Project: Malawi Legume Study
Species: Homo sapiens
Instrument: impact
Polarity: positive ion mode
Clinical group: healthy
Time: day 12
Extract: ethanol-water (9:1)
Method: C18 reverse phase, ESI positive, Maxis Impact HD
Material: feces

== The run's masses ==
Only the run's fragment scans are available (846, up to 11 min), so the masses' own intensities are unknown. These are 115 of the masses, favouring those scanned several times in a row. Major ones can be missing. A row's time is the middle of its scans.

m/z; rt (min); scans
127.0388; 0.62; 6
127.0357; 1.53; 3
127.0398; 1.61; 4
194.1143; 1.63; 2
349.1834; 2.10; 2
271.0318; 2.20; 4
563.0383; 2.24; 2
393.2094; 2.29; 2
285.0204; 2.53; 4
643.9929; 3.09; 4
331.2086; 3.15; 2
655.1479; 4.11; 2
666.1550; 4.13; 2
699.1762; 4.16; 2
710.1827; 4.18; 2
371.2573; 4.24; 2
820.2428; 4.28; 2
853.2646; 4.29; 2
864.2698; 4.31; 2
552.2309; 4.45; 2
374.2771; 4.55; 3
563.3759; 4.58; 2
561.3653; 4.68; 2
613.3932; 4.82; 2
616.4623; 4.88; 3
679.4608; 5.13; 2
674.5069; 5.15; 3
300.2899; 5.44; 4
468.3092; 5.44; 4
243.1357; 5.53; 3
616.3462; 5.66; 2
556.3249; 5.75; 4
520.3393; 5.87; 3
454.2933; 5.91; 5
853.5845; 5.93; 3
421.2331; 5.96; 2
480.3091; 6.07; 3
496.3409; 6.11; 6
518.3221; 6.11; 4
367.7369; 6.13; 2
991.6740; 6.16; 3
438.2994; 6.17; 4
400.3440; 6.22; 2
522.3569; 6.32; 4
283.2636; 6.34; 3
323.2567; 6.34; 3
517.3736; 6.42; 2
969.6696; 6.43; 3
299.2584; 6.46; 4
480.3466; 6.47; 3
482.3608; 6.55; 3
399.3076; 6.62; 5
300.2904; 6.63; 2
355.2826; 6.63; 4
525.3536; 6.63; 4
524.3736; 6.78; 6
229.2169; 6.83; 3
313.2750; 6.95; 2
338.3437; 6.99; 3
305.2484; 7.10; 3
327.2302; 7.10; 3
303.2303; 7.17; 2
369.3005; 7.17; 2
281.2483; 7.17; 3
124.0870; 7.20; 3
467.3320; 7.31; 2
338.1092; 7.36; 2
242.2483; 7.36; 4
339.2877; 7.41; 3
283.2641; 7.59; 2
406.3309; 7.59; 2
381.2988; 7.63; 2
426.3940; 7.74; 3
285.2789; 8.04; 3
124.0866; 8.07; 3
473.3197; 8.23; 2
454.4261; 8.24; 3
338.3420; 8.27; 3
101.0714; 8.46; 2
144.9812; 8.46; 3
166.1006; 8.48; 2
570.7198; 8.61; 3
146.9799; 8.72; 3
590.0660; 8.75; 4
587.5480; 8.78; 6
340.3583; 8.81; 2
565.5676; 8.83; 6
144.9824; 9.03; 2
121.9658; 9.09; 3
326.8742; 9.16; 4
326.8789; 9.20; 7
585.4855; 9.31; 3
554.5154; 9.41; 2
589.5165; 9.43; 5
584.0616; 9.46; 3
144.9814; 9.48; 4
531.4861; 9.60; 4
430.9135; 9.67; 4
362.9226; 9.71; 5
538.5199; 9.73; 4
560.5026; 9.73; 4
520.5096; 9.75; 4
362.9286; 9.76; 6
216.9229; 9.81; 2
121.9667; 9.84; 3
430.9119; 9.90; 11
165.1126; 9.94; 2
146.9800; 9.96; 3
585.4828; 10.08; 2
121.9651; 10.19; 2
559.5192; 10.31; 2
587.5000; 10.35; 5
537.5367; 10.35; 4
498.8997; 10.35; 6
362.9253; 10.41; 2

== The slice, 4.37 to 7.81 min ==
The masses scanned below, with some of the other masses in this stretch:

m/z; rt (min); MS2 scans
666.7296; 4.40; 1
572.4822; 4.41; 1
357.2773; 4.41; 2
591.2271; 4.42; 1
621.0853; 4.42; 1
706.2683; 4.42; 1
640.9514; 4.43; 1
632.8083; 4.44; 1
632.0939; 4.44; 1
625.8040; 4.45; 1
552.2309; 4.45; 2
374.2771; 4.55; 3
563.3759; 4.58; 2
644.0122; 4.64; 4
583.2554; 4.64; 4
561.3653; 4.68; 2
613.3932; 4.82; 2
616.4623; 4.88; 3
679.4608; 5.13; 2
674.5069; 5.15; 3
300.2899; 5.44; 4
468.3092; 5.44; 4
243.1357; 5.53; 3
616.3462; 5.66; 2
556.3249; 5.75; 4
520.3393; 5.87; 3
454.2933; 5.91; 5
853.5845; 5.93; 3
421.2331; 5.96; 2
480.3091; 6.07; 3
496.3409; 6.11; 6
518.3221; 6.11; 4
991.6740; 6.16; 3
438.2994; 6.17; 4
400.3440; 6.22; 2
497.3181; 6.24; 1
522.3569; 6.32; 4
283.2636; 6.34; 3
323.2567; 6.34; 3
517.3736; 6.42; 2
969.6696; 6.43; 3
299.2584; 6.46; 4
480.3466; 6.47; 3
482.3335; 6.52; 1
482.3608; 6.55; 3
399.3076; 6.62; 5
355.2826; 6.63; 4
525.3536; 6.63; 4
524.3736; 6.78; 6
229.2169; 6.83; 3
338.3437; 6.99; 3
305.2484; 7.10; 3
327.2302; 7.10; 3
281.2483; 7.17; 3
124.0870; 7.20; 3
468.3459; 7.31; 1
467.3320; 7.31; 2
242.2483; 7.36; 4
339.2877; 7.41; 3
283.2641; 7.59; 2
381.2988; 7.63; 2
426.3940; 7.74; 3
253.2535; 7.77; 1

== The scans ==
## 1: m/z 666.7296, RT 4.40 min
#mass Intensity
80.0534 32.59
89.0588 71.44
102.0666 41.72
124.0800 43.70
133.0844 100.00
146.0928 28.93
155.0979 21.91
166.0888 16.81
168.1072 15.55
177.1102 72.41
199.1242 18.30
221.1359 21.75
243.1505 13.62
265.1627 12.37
Small ions: 89.0588 C4H9O2+. Possible markers: 89.0588 (polyethylene glycol unit).

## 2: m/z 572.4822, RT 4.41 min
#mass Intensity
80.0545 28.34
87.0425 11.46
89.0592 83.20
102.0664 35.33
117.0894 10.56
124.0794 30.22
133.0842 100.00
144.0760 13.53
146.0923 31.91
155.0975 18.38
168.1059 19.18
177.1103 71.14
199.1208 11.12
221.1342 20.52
Small ions: 144.0760 C5H10N3O2+, 89.0592 C4H9O2+. Possible markers: 89.0592 (polyethylene glycol unit).

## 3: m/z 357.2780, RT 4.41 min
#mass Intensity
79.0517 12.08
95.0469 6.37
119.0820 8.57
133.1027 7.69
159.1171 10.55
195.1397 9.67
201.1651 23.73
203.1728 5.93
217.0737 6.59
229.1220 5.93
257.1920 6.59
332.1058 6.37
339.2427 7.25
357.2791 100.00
Ion formula probably C24H37O2+.

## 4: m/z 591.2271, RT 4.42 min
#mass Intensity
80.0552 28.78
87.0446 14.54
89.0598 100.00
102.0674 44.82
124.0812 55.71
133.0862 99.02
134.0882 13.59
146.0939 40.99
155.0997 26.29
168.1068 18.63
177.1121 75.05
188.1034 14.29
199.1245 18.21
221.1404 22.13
Small ions: 89.0598 C4H9O2+, 87.0446 C4H7O2+. Possible markers: 89.0598 (polyethylene glycol unit).

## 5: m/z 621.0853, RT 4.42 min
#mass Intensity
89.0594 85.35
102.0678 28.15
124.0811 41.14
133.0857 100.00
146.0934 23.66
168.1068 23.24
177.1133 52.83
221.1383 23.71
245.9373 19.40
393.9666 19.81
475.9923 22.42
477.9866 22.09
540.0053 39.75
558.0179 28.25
Small ions: 89.0594 C4H9O2+. Possible markers: 89.0594 (polyethylene glycol unit).

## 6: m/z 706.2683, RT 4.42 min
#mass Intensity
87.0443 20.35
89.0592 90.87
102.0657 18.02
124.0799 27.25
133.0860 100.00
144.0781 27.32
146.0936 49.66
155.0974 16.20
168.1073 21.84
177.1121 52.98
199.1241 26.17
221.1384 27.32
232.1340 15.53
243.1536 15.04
Small ions: 89.0592 C4H9O2+, 87.0443 C4H7O2+. Possible markers: 89.0592 (polyethylene glycol unit).

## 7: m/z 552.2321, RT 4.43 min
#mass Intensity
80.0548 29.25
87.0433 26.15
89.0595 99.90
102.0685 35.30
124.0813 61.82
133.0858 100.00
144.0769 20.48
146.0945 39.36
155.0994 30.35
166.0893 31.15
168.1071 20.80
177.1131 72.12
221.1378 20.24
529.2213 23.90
Small ions: 89.0595 C4H9O2+, 87.0433 C4H7O2+. Possible markers: 89.0595 (polyethylene glycol unit).

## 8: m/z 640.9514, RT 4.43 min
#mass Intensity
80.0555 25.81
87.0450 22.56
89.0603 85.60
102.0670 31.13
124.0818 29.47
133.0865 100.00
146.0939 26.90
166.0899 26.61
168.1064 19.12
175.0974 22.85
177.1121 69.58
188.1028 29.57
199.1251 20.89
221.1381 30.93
Small ions: 89.0603 C4H9O2+, 87.0450 C4H7O2+. Possible markers: 89.0603 (polyethylene glycol unit).

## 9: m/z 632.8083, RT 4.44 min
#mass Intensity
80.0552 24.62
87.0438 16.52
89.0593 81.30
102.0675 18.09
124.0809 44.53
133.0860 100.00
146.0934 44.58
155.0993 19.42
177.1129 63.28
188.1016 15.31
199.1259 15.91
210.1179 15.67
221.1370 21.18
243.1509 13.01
Small ions: 89.0593 C4H9O2+, 87.0438 C4H7O2+. Possible markers: 89.0593 (polyethylene glycol unit).

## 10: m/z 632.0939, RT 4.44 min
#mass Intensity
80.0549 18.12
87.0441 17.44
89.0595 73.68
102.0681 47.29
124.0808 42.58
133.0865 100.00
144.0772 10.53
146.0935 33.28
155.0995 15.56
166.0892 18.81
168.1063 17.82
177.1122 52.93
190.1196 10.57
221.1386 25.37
Small ions: 89.0595 C4H9O2+, 87.0441 C4H7O2+. Possible markers: 89.0595 (polyethylene glycol unit).

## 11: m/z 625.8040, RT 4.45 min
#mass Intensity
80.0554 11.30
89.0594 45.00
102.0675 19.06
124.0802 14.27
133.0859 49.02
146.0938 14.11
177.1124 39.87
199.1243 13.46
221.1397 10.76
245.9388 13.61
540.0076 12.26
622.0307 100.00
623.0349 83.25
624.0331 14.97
Small ions: 89.0594 C4H9O2+. Possible markers: 89.0594 (polyethylene glycol unit).

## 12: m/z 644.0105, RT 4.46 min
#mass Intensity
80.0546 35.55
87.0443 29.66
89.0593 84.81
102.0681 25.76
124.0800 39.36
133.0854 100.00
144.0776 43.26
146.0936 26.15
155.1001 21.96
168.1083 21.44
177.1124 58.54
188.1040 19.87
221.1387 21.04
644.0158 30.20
Small ions: 89.0593 C4H9O2+, 87.0443 C4H7O2+. Possible markers: 89.0593 (polyethylene glycol unit).

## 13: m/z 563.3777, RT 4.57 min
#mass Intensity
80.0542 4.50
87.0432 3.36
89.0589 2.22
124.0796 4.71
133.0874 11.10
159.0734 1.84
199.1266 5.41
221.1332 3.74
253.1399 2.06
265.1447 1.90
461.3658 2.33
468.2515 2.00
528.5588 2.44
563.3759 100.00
Composition C27H56NaO10+; not identified further. This ion alone may not settle the call.

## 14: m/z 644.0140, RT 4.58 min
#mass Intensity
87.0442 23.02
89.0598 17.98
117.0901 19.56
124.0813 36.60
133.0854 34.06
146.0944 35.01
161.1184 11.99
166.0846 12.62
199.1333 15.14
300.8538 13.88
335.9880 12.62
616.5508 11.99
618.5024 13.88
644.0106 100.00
Small ions: 89.0598 C4H9O2+, 87.0442 C4H7O2+. Possible markers: 89.0598 (polyethylene glycol unit).

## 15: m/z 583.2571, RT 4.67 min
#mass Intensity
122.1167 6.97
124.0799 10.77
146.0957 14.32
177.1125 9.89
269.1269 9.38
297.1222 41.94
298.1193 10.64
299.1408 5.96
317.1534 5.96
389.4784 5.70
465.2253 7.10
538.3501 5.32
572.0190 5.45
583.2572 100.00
Ion formula probably C33H35N4O6+. Estimated probability 0.73.
Fragment ions:
146.0957: C10H12N+
269.1269: C16H17N2O2+
297.1222: C17H17N2O3+
298.1193: C16H16N3O3+
317.1534: C22H21O2+
583.2572: C33H35N4O6+ (precursor)

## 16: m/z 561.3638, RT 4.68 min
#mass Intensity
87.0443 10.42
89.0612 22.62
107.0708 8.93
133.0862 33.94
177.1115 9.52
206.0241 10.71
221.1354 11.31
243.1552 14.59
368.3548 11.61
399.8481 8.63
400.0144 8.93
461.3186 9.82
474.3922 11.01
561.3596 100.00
Small ions: 107.0708 C4H11O3+, 87.0443 C4H7O2+.

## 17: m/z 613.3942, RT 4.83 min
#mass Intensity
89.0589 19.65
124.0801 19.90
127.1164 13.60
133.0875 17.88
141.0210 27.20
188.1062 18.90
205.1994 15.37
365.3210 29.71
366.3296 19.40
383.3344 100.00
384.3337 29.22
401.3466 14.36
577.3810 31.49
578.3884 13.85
Ion formula probably C33H57O10+. This scan alone may not settle the call. Much of the strong signal is not assigned to this ion.

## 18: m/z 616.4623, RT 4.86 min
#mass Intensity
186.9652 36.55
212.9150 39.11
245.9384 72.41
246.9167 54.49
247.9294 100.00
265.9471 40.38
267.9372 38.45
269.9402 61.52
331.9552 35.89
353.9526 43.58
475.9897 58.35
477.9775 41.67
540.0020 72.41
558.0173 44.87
Composition C30H66NO11+; not identified further. This scan alone may not settle the call. Much of the strong signal is not assigned to this ion.

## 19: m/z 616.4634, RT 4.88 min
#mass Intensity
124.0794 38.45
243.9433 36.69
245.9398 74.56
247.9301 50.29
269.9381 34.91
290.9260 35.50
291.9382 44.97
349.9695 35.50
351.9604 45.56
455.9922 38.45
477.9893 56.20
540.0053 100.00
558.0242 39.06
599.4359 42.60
Ion formula probably C30H66NO11+. This scan alone may not settle the call. Much of the strong signal is not assigned to this ion.

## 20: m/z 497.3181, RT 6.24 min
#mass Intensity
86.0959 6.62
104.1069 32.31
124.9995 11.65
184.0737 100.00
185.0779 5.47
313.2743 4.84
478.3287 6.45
Small ions: 104.1069 C5H14NO+, 86.0959 C5H12N+. Possible markers: 104.1069 (choline).

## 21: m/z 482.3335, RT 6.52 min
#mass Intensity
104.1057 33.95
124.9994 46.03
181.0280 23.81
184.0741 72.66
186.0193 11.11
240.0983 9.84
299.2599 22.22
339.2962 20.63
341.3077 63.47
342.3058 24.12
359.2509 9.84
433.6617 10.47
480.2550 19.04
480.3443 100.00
No confident match or formula.

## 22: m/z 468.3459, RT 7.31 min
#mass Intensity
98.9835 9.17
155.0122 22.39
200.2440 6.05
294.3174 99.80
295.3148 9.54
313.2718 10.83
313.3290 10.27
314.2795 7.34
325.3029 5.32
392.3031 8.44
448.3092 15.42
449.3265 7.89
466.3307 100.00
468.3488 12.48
Ion formula probably C23H51NO6P+. This scan alone may not settle the call.

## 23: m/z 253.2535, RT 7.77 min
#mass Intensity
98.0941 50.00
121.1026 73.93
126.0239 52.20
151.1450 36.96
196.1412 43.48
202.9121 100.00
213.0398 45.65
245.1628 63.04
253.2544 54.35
Ion formula probably C17H33O+. This scan alone may not settle the call. Much of the strong signal is not assigned to this ion.

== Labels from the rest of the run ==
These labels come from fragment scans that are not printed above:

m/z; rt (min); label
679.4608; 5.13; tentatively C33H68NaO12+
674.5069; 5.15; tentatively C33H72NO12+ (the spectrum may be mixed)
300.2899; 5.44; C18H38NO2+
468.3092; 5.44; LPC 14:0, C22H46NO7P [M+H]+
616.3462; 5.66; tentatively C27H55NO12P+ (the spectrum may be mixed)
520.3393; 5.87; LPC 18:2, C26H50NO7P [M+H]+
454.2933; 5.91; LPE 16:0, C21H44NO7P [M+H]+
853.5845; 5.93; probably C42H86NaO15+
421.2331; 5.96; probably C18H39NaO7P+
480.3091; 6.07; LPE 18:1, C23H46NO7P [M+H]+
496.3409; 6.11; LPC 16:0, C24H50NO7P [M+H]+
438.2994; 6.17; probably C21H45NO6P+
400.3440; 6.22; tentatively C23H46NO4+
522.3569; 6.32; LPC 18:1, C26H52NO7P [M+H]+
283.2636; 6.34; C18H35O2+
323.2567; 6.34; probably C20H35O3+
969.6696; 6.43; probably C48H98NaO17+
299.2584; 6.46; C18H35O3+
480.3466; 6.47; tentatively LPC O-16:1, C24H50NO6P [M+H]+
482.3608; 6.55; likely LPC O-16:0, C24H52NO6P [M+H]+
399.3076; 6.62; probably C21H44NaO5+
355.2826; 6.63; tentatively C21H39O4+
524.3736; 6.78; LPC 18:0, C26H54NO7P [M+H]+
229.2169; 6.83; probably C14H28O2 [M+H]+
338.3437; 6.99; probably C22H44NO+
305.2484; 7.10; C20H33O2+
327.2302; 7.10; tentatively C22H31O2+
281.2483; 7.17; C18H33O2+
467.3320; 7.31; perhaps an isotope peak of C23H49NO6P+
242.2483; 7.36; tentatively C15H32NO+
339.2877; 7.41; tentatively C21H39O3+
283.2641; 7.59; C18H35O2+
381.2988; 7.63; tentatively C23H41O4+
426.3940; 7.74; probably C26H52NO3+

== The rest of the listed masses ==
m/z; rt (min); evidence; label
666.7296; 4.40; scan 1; unknown
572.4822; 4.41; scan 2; unknown
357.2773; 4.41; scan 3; tentatively C24H37O2+
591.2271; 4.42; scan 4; unknown
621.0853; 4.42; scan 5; unknown
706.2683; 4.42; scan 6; unknown
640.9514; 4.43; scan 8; unknown
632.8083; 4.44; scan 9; unknown
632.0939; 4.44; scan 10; unknown
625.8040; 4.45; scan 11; unknown
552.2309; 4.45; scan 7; unknown
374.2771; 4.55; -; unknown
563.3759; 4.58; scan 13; probably C27H56NaO10+
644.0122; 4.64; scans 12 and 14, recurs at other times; unknown (perhaps background, or a peak's tail)
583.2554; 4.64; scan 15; tentatively C33H35N4O6+
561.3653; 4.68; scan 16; unknown
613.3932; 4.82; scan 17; tentatively C33H57O10+ (the spectrum may be mixed)
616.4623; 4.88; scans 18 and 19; probably C30H66NO11+ (the spectrum may be mixed)
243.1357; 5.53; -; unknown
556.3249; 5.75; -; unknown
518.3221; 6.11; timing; probably [M+Na]+ of the molecule that gives 496.3409 (LPC 16:0)
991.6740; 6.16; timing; probably [2M+H]+ of the molecule that gives 496.3409 (LPC 16:0)
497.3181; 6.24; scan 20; unknown
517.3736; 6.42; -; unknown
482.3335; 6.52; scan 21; unknown
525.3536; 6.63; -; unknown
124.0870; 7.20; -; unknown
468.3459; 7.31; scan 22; tentatively C23H51NO6P+
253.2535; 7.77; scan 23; tentatively C17H33O+ (the spectrum may be mixed)

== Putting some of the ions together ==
- At 6.11 min, 3 masses probably come from one molecule, LPC 16:0 (C24H50NO7P): 496.3409 [M+H]+, 518.3221 [M+Na]+ and 991.6740 [2M+H]+.